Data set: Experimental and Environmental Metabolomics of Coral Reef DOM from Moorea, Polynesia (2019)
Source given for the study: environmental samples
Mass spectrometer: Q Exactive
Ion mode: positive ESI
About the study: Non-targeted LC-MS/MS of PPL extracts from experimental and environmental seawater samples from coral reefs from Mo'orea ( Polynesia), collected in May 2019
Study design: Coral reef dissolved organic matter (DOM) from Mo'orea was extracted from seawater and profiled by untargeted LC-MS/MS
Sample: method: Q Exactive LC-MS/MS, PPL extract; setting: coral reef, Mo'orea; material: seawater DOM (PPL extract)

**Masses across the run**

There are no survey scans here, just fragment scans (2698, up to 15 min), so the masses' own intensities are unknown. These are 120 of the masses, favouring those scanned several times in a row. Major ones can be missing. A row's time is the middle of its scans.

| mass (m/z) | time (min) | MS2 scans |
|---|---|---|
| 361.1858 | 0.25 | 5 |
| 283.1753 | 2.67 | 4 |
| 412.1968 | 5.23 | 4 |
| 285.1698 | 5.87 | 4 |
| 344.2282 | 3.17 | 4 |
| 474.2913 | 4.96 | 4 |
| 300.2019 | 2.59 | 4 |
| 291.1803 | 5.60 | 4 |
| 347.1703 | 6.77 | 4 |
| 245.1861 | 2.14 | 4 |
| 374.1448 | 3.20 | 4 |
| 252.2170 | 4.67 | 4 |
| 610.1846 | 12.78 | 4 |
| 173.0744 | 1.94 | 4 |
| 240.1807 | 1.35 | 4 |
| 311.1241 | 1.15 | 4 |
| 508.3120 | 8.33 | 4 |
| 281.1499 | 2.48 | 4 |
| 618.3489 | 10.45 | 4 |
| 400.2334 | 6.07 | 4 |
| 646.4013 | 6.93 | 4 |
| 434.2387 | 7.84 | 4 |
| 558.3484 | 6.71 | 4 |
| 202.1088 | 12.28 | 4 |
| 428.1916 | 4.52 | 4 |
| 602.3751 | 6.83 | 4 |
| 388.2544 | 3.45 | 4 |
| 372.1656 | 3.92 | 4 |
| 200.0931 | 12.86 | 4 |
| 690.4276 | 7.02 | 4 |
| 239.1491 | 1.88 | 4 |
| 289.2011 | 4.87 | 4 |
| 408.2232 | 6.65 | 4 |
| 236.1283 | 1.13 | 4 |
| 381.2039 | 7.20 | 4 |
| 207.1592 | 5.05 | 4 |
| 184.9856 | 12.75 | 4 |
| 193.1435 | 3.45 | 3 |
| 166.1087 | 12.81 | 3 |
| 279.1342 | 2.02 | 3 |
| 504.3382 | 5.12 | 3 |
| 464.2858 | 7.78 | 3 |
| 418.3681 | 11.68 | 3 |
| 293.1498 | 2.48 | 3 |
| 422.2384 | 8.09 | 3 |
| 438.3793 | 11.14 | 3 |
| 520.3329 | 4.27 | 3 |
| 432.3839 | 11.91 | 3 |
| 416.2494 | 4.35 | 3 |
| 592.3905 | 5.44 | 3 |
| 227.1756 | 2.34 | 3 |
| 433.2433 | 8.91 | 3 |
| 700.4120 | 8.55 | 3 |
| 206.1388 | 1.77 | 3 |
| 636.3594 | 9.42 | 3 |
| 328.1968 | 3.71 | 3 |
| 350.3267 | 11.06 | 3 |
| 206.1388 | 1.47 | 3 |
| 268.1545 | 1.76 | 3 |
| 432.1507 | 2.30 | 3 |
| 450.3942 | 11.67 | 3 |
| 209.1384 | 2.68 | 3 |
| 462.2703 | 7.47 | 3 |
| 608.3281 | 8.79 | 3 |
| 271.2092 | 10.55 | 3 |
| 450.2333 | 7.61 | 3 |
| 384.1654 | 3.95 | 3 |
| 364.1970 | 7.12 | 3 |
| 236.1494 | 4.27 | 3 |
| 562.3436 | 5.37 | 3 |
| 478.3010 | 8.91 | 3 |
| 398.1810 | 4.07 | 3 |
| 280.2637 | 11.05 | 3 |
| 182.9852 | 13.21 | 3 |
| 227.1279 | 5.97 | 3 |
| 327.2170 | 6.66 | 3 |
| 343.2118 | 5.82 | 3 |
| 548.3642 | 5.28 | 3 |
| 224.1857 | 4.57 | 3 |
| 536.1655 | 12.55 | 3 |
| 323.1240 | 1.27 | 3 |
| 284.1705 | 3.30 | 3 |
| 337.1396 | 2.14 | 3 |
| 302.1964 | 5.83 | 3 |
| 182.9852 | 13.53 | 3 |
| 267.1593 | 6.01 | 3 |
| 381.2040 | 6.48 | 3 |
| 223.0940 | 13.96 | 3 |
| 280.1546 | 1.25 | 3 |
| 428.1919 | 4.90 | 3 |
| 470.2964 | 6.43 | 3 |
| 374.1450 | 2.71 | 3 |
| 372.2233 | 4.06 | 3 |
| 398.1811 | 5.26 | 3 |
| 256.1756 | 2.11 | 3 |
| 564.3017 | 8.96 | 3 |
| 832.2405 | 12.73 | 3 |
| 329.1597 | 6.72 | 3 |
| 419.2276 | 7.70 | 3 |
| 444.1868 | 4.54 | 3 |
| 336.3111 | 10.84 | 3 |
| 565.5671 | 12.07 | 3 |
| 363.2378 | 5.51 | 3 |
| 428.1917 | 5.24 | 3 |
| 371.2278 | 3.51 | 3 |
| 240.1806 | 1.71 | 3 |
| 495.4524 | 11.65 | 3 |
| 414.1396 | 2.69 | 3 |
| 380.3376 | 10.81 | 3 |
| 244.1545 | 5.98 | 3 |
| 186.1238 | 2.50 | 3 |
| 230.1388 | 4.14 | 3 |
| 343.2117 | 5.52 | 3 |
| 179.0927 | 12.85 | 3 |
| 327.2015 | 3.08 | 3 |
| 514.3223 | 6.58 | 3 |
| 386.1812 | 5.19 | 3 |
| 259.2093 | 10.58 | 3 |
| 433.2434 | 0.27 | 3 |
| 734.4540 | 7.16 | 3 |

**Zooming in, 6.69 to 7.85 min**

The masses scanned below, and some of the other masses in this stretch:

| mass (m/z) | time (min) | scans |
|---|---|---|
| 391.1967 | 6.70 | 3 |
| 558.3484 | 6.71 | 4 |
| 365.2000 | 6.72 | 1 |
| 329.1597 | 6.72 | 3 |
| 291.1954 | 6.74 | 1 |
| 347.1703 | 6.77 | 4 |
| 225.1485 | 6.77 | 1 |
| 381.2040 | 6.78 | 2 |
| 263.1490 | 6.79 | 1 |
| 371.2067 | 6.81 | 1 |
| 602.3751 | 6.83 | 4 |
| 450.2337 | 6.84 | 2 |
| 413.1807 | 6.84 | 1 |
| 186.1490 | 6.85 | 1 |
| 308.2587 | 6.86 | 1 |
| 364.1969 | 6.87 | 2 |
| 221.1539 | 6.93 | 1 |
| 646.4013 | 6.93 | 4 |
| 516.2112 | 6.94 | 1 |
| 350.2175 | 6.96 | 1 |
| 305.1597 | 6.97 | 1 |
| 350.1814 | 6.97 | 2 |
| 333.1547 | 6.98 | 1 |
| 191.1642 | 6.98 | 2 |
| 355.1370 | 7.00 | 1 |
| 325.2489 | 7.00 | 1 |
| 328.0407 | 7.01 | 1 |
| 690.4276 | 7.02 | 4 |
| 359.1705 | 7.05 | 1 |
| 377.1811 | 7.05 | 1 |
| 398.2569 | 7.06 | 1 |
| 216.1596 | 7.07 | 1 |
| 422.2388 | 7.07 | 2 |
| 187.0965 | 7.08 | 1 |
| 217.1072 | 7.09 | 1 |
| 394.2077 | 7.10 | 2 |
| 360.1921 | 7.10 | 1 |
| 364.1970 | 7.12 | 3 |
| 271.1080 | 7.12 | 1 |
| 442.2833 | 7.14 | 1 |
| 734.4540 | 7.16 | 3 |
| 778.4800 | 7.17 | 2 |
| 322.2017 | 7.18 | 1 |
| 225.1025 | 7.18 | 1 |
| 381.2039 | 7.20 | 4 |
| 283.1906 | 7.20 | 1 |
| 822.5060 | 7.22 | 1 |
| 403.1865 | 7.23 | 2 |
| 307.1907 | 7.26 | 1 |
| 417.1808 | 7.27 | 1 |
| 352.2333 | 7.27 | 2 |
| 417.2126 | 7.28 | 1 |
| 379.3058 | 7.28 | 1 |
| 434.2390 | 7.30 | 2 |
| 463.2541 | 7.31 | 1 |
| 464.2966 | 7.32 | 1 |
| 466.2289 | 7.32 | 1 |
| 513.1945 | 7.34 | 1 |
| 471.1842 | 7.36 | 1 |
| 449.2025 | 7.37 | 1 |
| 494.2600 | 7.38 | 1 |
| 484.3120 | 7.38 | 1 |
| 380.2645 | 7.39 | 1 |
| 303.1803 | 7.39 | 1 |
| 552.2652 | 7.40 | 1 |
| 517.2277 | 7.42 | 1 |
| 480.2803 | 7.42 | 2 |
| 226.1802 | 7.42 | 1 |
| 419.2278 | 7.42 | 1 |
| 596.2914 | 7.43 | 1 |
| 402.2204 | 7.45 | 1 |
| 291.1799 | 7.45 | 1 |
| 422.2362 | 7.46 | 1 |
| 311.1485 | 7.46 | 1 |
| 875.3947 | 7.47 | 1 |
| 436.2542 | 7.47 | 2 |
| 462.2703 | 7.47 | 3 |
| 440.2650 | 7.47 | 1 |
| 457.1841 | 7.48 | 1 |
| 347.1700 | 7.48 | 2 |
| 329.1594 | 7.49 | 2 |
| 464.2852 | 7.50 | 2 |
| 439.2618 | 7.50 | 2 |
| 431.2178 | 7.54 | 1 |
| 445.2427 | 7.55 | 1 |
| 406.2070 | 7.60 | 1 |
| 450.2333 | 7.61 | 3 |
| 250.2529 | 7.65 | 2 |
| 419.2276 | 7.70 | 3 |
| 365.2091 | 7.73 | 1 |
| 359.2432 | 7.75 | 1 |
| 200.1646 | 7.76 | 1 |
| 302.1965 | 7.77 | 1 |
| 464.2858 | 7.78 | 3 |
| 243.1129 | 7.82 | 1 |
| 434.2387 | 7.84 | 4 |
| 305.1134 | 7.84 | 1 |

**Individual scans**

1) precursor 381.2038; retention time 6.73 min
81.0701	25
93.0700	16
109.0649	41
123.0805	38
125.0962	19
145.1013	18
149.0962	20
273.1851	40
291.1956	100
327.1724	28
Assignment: Ion formula C22H30NaO4+; adduct and structure open. This ion alone may not settle the call.
Peaks:
m/z 81.0701 C6H9+
m/z 93.0700 C7H9+
m/z 109.0649 C7H9O+
m/z 123.0805 C8H11O+
m/z 125.0962 C8H13O+
m/z 145.1013 C11H13+
m/z 149.0962 C10H13O+
m/z 273.1851 C18H25O2+
m/z 291.1956 C18H27O3+ (loss of C4H3NaO)

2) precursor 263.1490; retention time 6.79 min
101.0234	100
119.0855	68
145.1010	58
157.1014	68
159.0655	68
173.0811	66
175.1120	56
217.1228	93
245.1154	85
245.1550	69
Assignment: Likely formula C12H22O6 ([M+H]+, ion C12H23O6+). A better scan would help confirm this.
Peaks:
m/z 101.0234 C4H5O3+
m/z 119.0855 C9H11+
m/z 145.1010 C11H13+
m/z 159.0655 C7H11O4+
m/z 173.0811 C8H13O4+ (loss of C4H10O2)

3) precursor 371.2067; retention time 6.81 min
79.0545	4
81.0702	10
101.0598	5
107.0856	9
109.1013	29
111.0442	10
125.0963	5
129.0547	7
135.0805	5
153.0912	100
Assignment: Likely formula C19H30O7 ([M+H]+, ion C19H31O7+).
Peaks:
m/z 79.0545 C6H7+
m/z 81.0702 C6H9+
m/z 101.0598 C5H9O2+
m/z 107.0856 C8H11+
m/z 109.1013 C8H13+
m/z 111.0442 C6H7O2+
m/z 125.0963 C8H13O+
m/z 135.0805 C9H11O+
m/z 153.0912 C9H13O2+

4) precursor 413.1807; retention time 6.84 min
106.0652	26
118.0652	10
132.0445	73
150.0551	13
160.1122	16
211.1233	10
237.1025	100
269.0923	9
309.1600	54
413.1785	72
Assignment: Small ions: 160.1122 C11H14N+, 118.0652 C8H8N+, 106.0652 C7H8N+.

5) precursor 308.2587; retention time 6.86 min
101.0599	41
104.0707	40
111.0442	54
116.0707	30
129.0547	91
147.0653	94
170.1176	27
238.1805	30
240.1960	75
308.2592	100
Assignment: Ion formula C19H34NO2+; adduct and structure open. A better scan would help confirm this.
Peaks:
m/z 101.0599 C5H9O2+
m/z 104.0707 C4H10NO2+
m/z 111.0442 C6H7O2+
m/z 116.0707 C5H10NO2+
m/z 170.1176 C9H16NO2+
m/z 238.1805 C14H24NO2+ (loss of C5H10)
m/z 240.1960 C14H26NO2+ (loss of C5H8)
m/z 308.2592 C19H34NO2+ precursor

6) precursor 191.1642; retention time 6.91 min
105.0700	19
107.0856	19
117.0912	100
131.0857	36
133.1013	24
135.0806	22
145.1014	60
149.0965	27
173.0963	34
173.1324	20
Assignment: Likely formula C10H22O3 ([M+H]+, ion C10H23O3+).

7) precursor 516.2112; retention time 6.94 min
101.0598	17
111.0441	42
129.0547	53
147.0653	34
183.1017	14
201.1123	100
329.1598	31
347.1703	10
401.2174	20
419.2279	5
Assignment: Likely formula C20H34O12S ([M+NH4]+, ion C20H38NO12S+).
Peaks:
m/z 101.0598 C5H9O2+
m/z 111.0441 C6H7O2+
m/z 147.0653 C6H11O4+
m/z 183.1017 C10H15O3+
m/z 201.1123 C10H17O4+
m/z 329.1598 C16H25O7+
m/z 347.1703 C16H27O8+
m/z 419.2279 C20H35O9+ (loss of H3NO3S)

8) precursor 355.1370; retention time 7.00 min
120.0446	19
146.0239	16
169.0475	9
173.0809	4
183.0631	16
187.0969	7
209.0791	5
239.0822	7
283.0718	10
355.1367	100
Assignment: Likely formula C15H24O8 ([M+Na]+, ion C15H24NaO8+). Likely class: Carboxylic acids and derivatives. This ion alone may not settle the call.
Peaks:
m/z 169.0475 C6H10NaO4+
m/z 173.0809 C8H13O4+
m/z 183.0631 C7H12NaO4+
m/z 187.0969 C9H15O4+
m/z 209.0791 C9H14NaO4+
m/z 355.1367 C15H24NaO8+ precursor

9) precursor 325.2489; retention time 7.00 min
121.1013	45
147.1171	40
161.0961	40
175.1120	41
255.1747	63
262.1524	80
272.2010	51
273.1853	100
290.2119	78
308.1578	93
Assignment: Likely formula C18H32N2O3 ([M+H]+, ion C18H33N2O3+). A better scan would help confirm this.
Peaks:
m/z 121.1013 C9H13+
m/z 147.1171 C11H15+
m/z 161.0961 C11H13O+
m/z 175.1120 C12H15O+
m/z 272.2010 C18H26NO+ (loss of 2 H2O + NH3)
m/z 290.2119 C18H28NO2+ (loss of H2O + NH3)

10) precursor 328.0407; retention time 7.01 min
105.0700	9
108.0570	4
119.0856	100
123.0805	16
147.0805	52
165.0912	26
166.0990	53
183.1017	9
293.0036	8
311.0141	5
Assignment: Small ions: 123.0805 C8H11O+, 119.0856 C9H11+, 105.0700 C8H9+. Ranked ion formulas (unconfirmed): C14H15ClNO4S+ 0.44.

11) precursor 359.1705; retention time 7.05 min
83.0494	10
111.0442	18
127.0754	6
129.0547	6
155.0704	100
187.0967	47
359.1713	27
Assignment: Tentative composition C17H27O8+.
Peaks:
m/z 83.0494 C5H7O+
m/z 111.0442 C6H7O2+
m/z 127.0754 C7H11O2+
m/z 155.0704 C8H11O3+
m/z 187.0967 C9H15O4+
m/z 359.1713 C17H27O8+ precursor

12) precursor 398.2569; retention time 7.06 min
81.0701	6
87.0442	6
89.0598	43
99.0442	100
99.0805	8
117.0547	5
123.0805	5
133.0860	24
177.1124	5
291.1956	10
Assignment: Tentative composition C18H40NO6S+. This ion alone may not settle the call.
Peaks:
m/z 81.0701 C6H9+
m/z 87.0442 C4H7O2+
m/z 89.0598 C4H9O2+
m/z 99.0442 C5H7O2+
m/z 99.0805 C6H11O+
m/z 117.0547 C5H9O3+
m/z 123.0805 C8H11O+
m/z 133.0860 C6H13O3+
m/z 177.1124 C8H17O4+

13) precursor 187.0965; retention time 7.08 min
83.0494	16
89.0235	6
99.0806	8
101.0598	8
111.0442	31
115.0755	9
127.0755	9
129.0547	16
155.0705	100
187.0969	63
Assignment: Likely formula C9H14O4 ([M+H]+, ion C9H15O4+).
Peaks:
m/z 83.0494 C5H7O+
m/z 89.0235 C3H5O3+ (loss of C6H10O)
m/z 99.0806 C6H11O+ (loss of C3H4O3)
m/z 101.0598 C5H9O2+ (loss of C4H6O2)
m/z 111.0442 C6H7O2+ (loss of C3H8O2)
m/z 115.0755 C6H11O2+ (loss of C3H4O2)
m/z 127.0755 C7H11O2+ (loss of C2H4O2)
m/z 155.0705 C8H11O3+ (loss of CH4O)
m/z 187.0969 C9H15O4+ precursor

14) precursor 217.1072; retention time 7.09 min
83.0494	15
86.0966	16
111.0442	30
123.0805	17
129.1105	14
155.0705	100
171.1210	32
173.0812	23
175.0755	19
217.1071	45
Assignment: Small ions: 173.0812 C8H13O4+, 155.0705 C8H11O3+, 123.0805 C8H11O+, 111.0442 C6H7O2+, 86.0966 C5H12N+, 83.0494 C5H7O+. Possible markers: 86.0966 (leucine or isoleucine immonium).

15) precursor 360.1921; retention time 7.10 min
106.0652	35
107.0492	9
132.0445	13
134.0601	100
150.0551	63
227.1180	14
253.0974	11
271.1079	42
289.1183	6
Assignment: Tentative composition C19H26N3O4+.
Structure candidates for C19H22N2O4 [M+NH4]+, most likely first:
CC(C)(CO)OC(=O)Nc1ccc(Cc2ccc(NC=O)cc2)cc1 (in silico): 0.12
other: 0.88
Peaks:
m/z 106.0652 C7H8N+
m/z 107.0492 C7H7O+
m/z 132.0445 C8H6NO+
m/z 134.0601 C8H8NO+
m/z 150.0551 C8H8NO2+
m/z 227.1180 C14H15N2O+
m/z 271.1079 C15H15N2O3+ (loss of C4H11NO)
m/z 289.1183 C15H17N2O4+ (loss of C4H9N)

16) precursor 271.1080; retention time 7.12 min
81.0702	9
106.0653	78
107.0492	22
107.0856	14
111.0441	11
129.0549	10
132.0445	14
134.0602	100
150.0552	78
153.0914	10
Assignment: [M+H]+ of C15H14N2O3; a weak lead is [4-[(4-formamidophenyl)methyl]phenyl]carbamic acid, O=CNc1ccc(Cc2ccc(NC(=O)O)cc2)cc1 or something close to it.
Structure candidates for C15H14N2O3 [M+H]+, most likely first:
[4-[(4-formamidophenyl)methyl]phenyl]carbamic acid, O=CNc1ccc(Cc2ccc(NC(=O)O)cc2)cc1: 0.29
other: 0.71
Peaks:
m/z 81.0702 C6H9+
m/z 106.0653 C7H8N+
m/z 107.0492 C7H7O+
m/z 107.0856 C8H11+
m/z 111.0441 C6H7O2+
m/z 132.0445 C8H6NO+
m/z 134.0602 C8H8NO+
m/z 150.0552 C8H8NO2+

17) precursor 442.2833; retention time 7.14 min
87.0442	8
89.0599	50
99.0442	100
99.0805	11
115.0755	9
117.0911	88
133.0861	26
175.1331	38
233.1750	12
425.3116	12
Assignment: Small ions: 133.0861 C6H13O3+, 117.0911 C6H13O2+, 115.0755 C6H11O2+, 99.0805 C6H11O+, 99.0442 C5H7O2+, 89.0599 C4H9O2+, 87.0442 C4H7O2+. Possible markers: 133.0861 (polyethylene glycol unit), 89.0599 (polyethylene glycol unit). Ranked ion formulas (unconfirmed): C20H44NO7S+ 0.14.

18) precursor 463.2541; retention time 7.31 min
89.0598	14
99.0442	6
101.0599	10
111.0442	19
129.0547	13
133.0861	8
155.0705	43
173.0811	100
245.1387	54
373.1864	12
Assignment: Likely formula C22H38O10 ([M+H]+, ion C22H39O10+).
Peaks:
m/z 89.0598 C4H9O2+
m/z 99.0442 C5H7O2+
m/z 101.0599 C5H9O2+
m/z 111.0442 C6H7O2+
m/z 133.0861 C6H13O3+
m/z 155.0705 C8H11O3+
m/z 173.0811 C8H13O4+
m/z 245.1387 C12H21O5+
m/z 373.1864 C18H29O8+ (loss of C4H10O2)

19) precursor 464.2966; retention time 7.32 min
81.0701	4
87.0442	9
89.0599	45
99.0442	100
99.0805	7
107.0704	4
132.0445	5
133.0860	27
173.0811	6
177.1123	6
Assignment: Small ions: 173.0811 C8H13O4+, 133.0860 C6H13O3+, 99.0805 C6H11O+, 99.0442 C5H7O2+, 89.0599 C4H9O2+, 87.0442 C4H7O2+. Possible markers: 133.0860 (polyethylene glycol unit), 89.0599 (polyethylene glycol unit). Ranked ion formulas (unconfirmed): C21H42N3O8+ 0.39.

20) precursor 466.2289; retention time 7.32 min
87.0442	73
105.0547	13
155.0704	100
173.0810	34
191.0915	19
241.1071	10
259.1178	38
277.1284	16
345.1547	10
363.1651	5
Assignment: Likely CC(O)CC(=O)OC(C)CC(=O)OC(C)CC(=O)OC(C)CC(=O)OC(C)CC(=O)O (C20H32O11, [M+NH4]+). Likely class: Carboxylic acids and derivatives.
Structure candidates for C20H32O11 [M+NH4]+, most likely first:
CC(O)CC(=O)OC(C)CC(=O)OC(C)CC(=O)OC(C)CC(=O)OC(C)CC(=O)O: 0.74
other: 0.26
Peaks:
m/z 87.0442 C4H7O2+
m/z 105.0547 C4H9O3+
m/z 155.0704 C8H11O3+
m/z 173.0810 C8H13O4+
m/z 191.0915 C8H15O5+
m/z 241.1071 C12H17O5+
m/z 259.1178 C12H19O6+
m/z 277.1284 C12H21O7+
m/z 345.1547 C16H25O8+
m/z 363.1651 C16H27O9+

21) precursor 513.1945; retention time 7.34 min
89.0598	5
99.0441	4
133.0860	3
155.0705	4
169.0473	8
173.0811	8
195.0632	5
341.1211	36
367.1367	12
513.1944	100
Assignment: Likely formula C22H34O12 ([M+Na]+, ion C22H34NaO12+). Likely class: Carboxylic acids and derivatives.
Structure candidates for C22H34O12 [M+Na]+, most likely first:
O=C(O)CCCCC(=O)OCCOC(=O)CCCCC(=O)OCCOC(=O)CCCCC(=O)O (in silico): 0.13
other: 0.87
Peaks:
m/z 89.0598 C4H9O2+
m/z 99.0441 C5H7O2+
m/z 133.0860 C6H13O3+
m/z 155.0705 C8H11O3+
m/z 169.0473 C6H10NaO4+
m/z 173.0811 C8H13O4+
m/z 195.0632 C8H12NaO4+
m/z 341.1211 C14H22NaO8+
m/z 367.1367 C16H24NaO8+
m/z 513.1944 C22H34NaO12+ precursor

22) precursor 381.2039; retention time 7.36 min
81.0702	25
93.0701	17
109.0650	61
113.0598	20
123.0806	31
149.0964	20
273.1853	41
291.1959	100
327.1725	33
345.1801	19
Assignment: Mass differences fit 3 H2O to 327.1725. Small ions: 149.0964 C10H13O+, 123.0806 C8H11O+, 113.0598 C6H9O2+, 109.0650 C7H9O+, 93.0701 C7H9+, 81.0702 C6H9+. Ranked ion formulas (unconfirmed): C22H30NaO4+ 0.13.

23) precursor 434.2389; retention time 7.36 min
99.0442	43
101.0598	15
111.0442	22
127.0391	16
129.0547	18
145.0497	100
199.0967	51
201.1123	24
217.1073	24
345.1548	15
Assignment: Likely formula C20H32O9 ([M+NH4]+, ion C20H36NO9+).
Peaks:
m/z 99.0442 C5H7O2+
m/z 101.0598 C5H9O2+
m/z 111.0442 C6H7O2+
m/z 127.0391 C6H7O3+
m/z 145.0497 C6H9O4+
m/z 199.0967 C10H15O4+
m/z 201.1123 C10H17O4+
m/z 217.1073 C10H17O5+
m/z 345.1548 C16H25O8+ (loss of C4H11NO)

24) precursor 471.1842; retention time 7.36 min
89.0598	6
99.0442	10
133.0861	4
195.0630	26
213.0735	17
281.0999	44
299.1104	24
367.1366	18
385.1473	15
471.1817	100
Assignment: Appears at about the same time as scan 20, and together they fit one molecule, C20H32O11, as [M+NH4]+ there and [M+Na]+ here. Likely CC(O)CC(=O)OC(C)CC(=O)OC(C)CC(=O)OC(C)CC(=O)OC(C)CC(=O)O (C20H32O11, [M+Na]+). Likely class: Carboxylic acids and derivatives.
Structure candidates for C20H32O11 [M+Na]+, most likely first:
CC(O)CC(=O)OC(C)CC(=O)OC(C)CC(=O)OC(C)CC(=O)OC(C)CC(=O)O: 0.76
other: 0.24
Peaks:
m/z 89.0598 C4H9O2+
m/z 99.0442 C5H7O2+
m/z 133.0861 C6H13O3+ (piece *C(C)OC(=O)CC(C)O)
m/z 195.0630 C8H12NaO4+
m/z 213.0735 C8H14NaO5+
m/z 281.0999 C12H18NaO6+
m/z 299.1104 C12H20NaO7+
m/z 367.1366 C16H24NaO8+
m/z 385.1473 C16H26NaO9+ (loss of C4H6O2)
m/z 471.1817 C20H32NaO11+ precursor

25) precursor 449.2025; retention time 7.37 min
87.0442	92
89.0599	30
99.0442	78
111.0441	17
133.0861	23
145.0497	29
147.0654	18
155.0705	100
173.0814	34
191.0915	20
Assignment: Elutes with scan 20, and together they fit one molecule, C20H32O11, as [M+NH4]+ there and [M+H]+ here. [M+H]+ of C20H32O11; a weak lead is CC(O)CC(=O)OC(C)CC(=O)OC(C)CC(=O)OC(C)CC(=O)OC(C)CC(=O)O or something close to it. Likely class: Carboxylic acids and derivatives.
Structure candidates for C20H32O11 [M+H]+, most likely first:
CC(O)CC(=O)OC(C)CC(=O)OC(C)CC(=O)OC(C)CC(=O)OC(C)CC(=O)O: 0.16
other: 0.84
Peaks:
m/z 87.0442 C4H7O2+
m/z 89.0599 C4H9O2+
m/z 99.0442 C5H7O2+
m/z 111.0441 C6H7O2+
m/z 133.0861 C6H13O3+
m/z 145.0497 C6H9O4+
m/z 147.0654 C6H11O4+
m/z 155.0705 C8H11O3+
m/z 173.0814 C8H13O4+
m/z 191.0915 C8H15O5+

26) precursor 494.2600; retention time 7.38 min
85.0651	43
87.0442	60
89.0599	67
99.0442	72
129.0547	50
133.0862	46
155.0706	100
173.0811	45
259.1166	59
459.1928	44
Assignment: Ion formula C22H40NO11+; adduct and structure open. Likely class: Carboxylic acids and derivatives. A better scan would help confirm this.
Peaks:
m/z 85.0651 C5H9O+
m/z 87.0442 C4H7O2+
m/z 89.0599 C4H9O2+
m/z 99.0442 C5H7O2+
m/z 133.0862 C6H13O3+
m/z 155.0706 C8H11O3+
m/z 173.0811 C8H13O4+

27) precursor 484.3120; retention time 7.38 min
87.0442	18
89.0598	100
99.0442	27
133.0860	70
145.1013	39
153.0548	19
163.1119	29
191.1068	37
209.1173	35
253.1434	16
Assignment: Likely formula C22H42O10 ([M+NH4]+, ion C22H46NO10+).
Peaks:
m/z 87.0442 C4H7O2+
m/z 89.0598 C4H9O2+
m/z 99.0442 C5H7O2+
m/z 133.0860 C6H13O3+
m/z 145.1013 C11H13+
m/z 153.0548 C8H9O3+
m/z 163.1119 C11H15O+
m/z 191.1068 C12H15O2+
m/z 209.1173 C12H17O3+
m/z 253.1434 C14H21O4+

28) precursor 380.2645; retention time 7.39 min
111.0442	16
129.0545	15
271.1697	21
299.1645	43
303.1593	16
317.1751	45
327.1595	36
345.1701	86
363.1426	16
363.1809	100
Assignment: Ion formula C18H38NO7+; adduct and structure open. A better scan would help confirm this. Much of the strong signal is not assigned to this ion.

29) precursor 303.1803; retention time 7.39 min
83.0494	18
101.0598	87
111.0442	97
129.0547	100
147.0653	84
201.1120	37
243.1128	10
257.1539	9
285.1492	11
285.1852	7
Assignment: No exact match. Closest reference: dibutyladipate, CCCCOC(=O)CCCCC(=O)OCCCC ([M+H]+ 259.1904), shifted by +43.9898 (+CO2). (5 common, 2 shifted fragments) Likely C15H26O6, observed as [M+H]+. The formula is firmer than the structure.
Peaks:
m/z 83.0494 C5H7O+
m/z 101.0598 C5H9O2+
m/z 111.0442 C6H7O2+
m/z 147.0653 C6H11O4+
m/z 201.1120 C10H17O4+

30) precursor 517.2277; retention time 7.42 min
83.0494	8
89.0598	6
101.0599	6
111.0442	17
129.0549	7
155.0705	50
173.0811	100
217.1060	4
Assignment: Likely formula C24H36O12 ([M+H]+, ion C24H37O12+).
Structure candidates for C24H36O12 [M+H]+, most likely first:
O=C1CCCCC(=O)OCCOC(=O)CCCCC(=O)OCCOC(=O)CCCCC(=O)OCCO1 (in silico): 0.20
other: 0.80
Peaks:
m/z 83.0494 C5H7O+
m/z 89.0598 C4H9O2+
m/z 101.0599 C5H9O2+
m/z 111.0442 C6H7O2+
m/z 155.0705 C8H11O3+
m/z 173.0811 C8H13O4+

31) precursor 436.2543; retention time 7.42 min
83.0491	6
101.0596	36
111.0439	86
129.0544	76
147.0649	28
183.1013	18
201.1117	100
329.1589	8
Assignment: Tentatively (AA-BD)2 linear, O=C(O)CCCCC(=O)OCCCCOC(=O)CCCCC(=O)OCCCCO (C20H34O9, [M+NH4]+). Likely class: Hydroxy acids and derivatives.
Structure candidates for C20H34O9 [M+NH4]+, most likely first:
(AA-BD)2 linear, O=C(O)CCCCC(=O)OCCCCOC(=O)CCCCC(=O)OCCCCO: 0.63
other: 0.37
Peaks:
m/z 83.0491 C5H7O+
m/z 101.0596 C5H9O2+
m/z 111.0439 C6H7O2+
m/z 147.0649 C6H11O4+
m/z 183.1013 C10H15O3+
m/z 201.1117 C10H17O4+

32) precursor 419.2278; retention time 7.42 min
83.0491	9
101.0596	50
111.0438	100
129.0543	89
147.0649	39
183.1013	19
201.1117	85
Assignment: [M+H]+ of C20H34O9. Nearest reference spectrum (AA-BD)2 linear, O=C(O)CCCCC(=O)OCCCCOC(=O)CCCCC(=O)OCCCCO; the fit is partial, so an isomer is as likely.
Peaks:
m/z 83.0491 C5H7O+
m/z 101.0596 C5H9O2+
m/z 111.0438 C6H7O2+
m/z 147.0649 C6H11O4+
m/z 183.1013 C10H15O3+
m/z 201.1117 C10H17O4+

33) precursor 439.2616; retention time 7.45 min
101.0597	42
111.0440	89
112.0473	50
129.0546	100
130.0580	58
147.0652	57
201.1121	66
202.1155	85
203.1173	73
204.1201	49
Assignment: Small ions: 147.0652 C6H11O4+, 111.0440 C6H7O2+, 101.0597 C5H9O2+.

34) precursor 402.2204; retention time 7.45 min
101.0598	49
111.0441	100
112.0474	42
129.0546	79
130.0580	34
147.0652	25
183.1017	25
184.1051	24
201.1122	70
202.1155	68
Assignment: Likely (AA-BD)2 cylic, O=C1CCCCC(=O)OCCCCOC(=O)CCCCC(=O)OCCCCO1 (C20H32O8, [M+H]+). Likely class: Carboxylic acids and derivatives. The selected precursor is its M+1 isotope peak.

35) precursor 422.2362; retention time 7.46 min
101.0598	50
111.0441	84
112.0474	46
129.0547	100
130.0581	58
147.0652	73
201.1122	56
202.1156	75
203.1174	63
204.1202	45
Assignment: Small ions: 147.0652 C6H11O4+, 111.0441 C6H7O2+, 101.0598 C5H9O2+.

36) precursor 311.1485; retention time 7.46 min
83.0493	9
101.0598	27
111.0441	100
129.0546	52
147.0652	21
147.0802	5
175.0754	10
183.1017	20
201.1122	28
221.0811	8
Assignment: Tentative composition C16H23O6+. A better scan would help confirm this.
Peaks:
m/z 83.0493 C5H7O+
m/z 101.0598 C5H9O2+
m/z 111.0441 C6H7O2+
m/z 147.0652 C6H11O4+
m/z 147.0802 C10H11O+
m/z 175.0754 C11H11O2+
m/z 183.1017 C10H15O3+
m/z 201.1122 C10H17O4+
m/z 221.0811 C12H13O4+ (loss of C4H10O2)

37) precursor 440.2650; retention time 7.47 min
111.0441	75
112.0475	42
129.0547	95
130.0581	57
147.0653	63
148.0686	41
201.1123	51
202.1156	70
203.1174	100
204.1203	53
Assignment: Tentative composition C23H38NO7+. A better scan would help confirm this. Much of the strong signal is not assigned to this ion.

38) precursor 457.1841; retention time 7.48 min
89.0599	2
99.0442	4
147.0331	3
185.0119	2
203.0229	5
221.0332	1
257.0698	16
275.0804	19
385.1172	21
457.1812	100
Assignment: Appears at about the same time as scan 32, and together they fit one molecule, C20H34O9, as [M+H]+ there and [M+K]+ here. The ion is then C20H34KO9+.

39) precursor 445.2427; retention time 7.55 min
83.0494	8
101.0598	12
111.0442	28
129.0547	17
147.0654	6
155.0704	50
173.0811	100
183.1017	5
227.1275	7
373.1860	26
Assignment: Tentative composition C22H37O9+. This ion alone may not settle the call.
Peaks:
m/z 83.0494 C5H7O+
m/z 101.0598 C5H9O2+
m/z 111.0442 C6H7O2+
m/z 147.0654 C6H11O4+
m/z 155.0704 C8H11O3+
m/z 173.0811 C8H13O4+
m/z 183.1017 C10H15O3+
m/z 227.1275 C12H19O4+
m/z 373.1860 C18H29O8+ (loss of C4H8O)

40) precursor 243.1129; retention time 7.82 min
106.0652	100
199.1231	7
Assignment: Likely formula C14H14N2O2 ([M+H]+, ion C14H15N2O2+). Likely class: Benzene and substituted derivatives.
Peaks:
m/z 106.0652 C7H8N+
m/z 199.1231 C13H15N2+ (loss of CO2)

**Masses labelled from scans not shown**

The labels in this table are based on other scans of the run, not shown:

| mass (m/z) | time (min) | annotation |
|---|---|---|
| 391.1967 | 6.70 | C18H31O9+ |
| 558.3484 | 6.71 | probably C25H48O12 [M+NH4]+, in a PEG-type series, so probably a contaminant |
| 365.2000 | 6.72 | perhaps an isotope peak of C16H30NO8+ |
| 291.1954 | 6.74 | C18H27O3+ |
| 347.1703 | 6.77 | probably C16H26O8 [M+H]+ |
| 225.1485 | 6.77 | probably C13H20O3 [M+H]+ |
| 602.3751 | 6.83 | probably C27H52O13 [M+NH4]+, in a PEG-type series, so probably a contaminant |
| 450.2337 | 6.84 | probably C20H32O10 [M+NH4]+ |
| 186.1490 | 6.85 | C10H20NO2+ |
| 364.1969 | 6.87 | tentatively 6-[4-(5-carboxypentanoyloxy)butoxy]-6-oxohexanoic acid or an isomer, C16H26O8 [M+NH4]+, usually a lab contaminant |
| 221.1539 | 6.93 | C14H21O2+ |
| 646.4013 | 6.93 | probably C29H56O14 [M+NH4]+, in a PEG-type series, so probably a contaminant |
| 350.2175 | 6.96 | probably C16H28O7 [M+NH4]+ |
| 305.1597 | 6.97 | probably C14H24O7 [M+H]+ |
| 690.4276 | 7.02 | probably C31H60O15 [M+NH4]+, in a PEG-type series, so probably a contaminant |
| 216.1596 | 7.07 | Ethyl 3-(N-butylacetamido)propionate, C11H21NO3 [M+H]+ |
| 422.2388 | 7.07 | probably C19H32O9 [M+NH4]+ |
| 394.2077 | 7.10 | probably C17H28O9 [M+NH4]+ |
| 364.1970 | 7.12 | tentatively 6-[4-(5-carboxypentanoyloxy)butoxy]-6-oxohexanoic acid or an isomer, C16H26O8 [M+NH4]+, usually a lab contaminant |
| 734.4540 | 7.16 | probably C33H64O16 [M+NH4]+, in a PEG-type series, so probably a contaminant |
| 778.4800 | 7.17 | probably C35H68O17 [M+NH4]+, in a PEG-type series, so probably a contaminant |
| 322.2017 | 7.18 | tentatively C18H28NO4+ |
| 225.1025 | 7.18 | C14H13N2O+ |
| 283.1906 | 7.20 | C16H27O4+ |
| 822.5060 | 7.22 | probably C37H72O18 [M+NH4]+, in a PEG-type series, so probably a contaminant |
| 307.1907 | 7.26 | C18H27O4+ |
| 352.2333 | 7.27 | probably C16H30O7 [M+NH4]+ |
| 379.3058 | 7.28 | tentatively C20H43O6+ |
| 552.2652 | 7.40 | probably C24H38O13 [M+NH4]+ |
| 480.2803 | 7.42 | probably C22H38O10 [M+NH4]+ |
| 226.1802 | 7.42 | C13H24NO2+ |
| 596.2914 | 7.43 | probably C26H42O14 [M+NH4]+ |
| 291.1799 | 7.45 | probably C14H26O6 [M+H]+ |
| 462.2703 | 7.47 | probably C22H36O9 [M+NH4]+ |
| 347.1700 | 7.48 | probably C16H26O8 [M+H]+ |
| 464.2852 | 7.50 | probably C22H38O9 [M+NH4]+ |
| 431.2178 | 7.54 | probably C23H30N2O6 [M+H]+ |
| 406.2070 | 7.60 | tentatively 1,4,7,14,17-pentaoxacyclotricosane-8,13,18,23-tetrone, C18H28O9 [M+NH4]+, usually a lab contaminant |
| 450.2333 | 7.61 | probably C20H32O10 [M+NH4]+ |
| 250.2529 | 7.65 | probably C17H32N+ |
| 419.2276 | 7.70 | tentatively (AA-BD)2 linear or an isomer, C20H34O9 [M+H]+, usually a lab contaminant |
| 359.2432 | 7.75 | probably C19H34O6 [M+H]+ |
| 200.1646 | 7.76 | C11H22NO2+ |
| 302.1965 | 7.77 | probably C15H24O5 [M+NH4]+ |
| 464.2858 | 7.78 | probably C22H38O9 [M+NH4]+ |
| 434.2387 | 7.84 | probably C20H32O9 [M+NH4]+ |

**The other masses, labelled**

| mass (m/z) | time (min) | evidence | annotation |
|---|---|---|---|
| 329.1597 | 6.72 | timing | probably [M+H-H2O]+ of the molecule that gives 347.1703 (C16H26O8) |
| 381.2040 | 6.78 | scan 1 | probably C22H30NaO4+ |
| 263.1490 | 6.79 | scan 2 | probably C12H22O6 [M+H]+ |
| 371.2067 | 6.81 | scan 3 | probably C19H30O7 [M+H]+ |
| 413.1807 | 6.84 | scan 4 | not assigned |
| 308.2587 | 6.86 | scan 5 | probably C19H34NO2+ |
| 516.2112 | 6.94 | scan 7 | probably C20H34O12S [M+NH4]+ |
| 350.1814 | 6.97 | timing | probably [M+NH4]+ of the molecule that gives 355.1370 (C15H24O8) |
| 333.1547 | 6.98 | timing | probably [M+H]+ of the molecule that gives 355.1370 (C15H24O8) |
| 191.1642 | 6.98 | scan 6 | probably C10H22O3 [M+H]+ |
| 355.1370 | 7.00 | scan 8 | probably C15H24O8 [M+Na]+ |
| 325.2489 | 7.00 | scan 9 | probably C18H32N2O3 [M+H]+ |
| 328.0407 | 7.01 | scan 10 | not assigned |
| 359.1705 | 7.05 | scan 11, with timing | probably [M+H-H2O]+ of the molecule that gives 394.2077 (C17H28O9) |
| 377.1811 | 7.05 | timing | probably [M+H]+ of the molecule that gives 394.2077 (C17H28O9) |
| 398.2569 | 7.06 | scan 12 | tentatively C18H40NO6S+ |
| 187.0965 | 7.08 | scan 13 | probably C9H14O4 [M+H]+ |
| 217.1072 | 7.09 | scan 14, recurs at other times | not assigned (perhaps background, or a peak's tail) |
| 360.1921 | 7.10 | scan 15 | tentatively C19H26N3O4+ |
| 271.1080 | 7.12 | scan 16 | tentatively [4-[(4-formamidophenyl)methyl]phenyl]carbamic acid or an isomer, C15H14N2O3 [M+H]+ |
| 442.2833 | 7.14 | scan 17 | not assigned |
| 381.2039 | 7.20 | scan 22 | not assigned |
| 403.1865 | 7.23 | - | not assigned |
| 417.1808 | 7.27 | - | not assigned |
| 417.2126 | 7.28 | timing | probably [M+H]+ of the molecule that gives 434.2390 (C20H32O9) |
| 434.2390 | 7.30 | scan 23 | probably C20H32O9 [M+NH4]+ |
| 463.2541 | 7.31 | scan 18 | probably C22H38O10 [M+H]+ |
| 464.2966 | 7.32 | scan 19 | not assigned |
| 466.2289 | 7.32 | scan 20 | likely CC(O)CC(=O)OC(C)CC(=O)OC(C)CC(=O)OC(C)CC(=O)OC(C)CC(=O)O, C20H32O11 [M+NH4]+ |
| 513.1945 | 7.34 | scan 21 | probably C22H34O12 [M+Na]+ |
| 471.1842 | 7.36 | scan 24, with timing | probably [M+Na]+ of the molecule that gives 466.2289 (C20H32O11) |
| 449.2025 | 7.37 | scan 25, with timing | probably [M+H]+ of the molecule that gives 466.2289 (C20H32O11) |
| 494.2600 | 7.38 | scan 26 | probably C22H40NO11+ |
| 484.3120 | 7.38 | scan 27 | probably C22H42O10 [M+NH4]+ |
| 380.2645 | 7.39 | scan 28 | probably C18H38NO7+ (the spectrum may be mixed) |
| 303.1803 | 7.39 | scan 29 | probably C15H26O6 [M+H]+ |
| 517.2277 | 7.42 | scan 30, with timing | probably [M+H-H2O]+ of the molecule that gives 552.2652 (C24H38O13) |
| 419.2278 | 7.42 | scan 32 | tentatively (AA-BD)2 linear or an isomer, C20H34O9 [M+H]+, usually a lab contaminant |
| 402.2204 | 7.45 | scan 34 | perhaps an isotope peak of C20H33O8+ |
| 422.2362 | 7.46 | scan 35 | not assigned |
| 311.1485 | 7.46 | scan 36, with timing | probably [M+H-2H2O]+ of the molecule that gives 347.1700 (C16H26O8) |
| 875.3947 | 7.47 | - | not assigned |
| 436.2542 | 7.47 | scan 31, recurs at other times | tentatively (AA-BD)2 linear, C20H34O9 [M+NH4]+, usually a lab contaminant (perhaps background, or a peak's tail) |
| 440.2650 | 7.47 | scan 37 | tentatively C23H38NO7+ (the spectrum may be mixed) |
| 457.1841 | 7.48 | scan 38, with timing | probably [M+K]+ of the molecule that gives 419.2278 (tentatively (AA-BD)2 linear or an isomer), usually a lab contaminant |
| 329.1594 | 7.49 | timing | probably [M+H-H2O]+ of the molecule that gives 347.1700 (C16H26O8) |
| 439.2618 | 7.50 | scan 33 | not assigned |
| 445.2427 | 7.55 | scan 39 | tentatively C22H37O9+ |
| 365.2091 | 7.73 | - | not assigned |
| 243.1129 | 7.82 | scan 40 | probably C14H14N2O2 [M+H]+ |
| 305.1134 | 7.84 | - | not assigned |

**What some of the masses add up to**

- At 6.77 min, 2 masses probably come from one molecule, C16H26O8: 347.1703 [M+H]+ and 329.1597 [M+H-H2O]+.
- At 7.00 min, 3 masses probably come from one molecule, C15H24O8: 355.1370 [M+Na]+, 333.1547 [M+H]+ and 350.1814 [M+NH4]+.
- At 7.10 min, 3 masses probably come from one molecule, C17H28O9: 394.2077 [M+NH4]+, 377.1811 [M+H]+ and 359.1705 [M+H-H2O]+.
- At 7.30 min, 2 masses probably come from one molecule, C20H32O9: 434.2390 [M+NH4]+ and 417.2126 [M+H]+.
- At 7.32 min, 3 masses probably come from one molecule, likely CC(O)CC(=O)OC(C)CC(=O)OC(C)CC(=O)OC(C)CC(=O)OC(C)CC(=O)O (C20H32O11): 466.2289 [M+NH4]+, 449.2025 [M+H]+ and 471.1842 [M+Na]+.
- At 7.40 min, 2 masses probably come from one molecule, C24H38O13: 552.2652 [M+NH4]+ and 517.2277 [M+H-H2O]+.
- At 7.42 min, 2 masses probably come from one molecule, tentatively (AA-BD)2 linear or an isomer (C20H34O9), usually a lab contaminant: 419.2278 [M+H]+ and 457.1841 [M+K]+.
- At 7.48 min, 3 masses probably come from one molecule, C16H26O8: 347.1700 [M+H]+, 329.1594 [M+H-H2O]+ and 311.1485 [M+H-2H2O]+.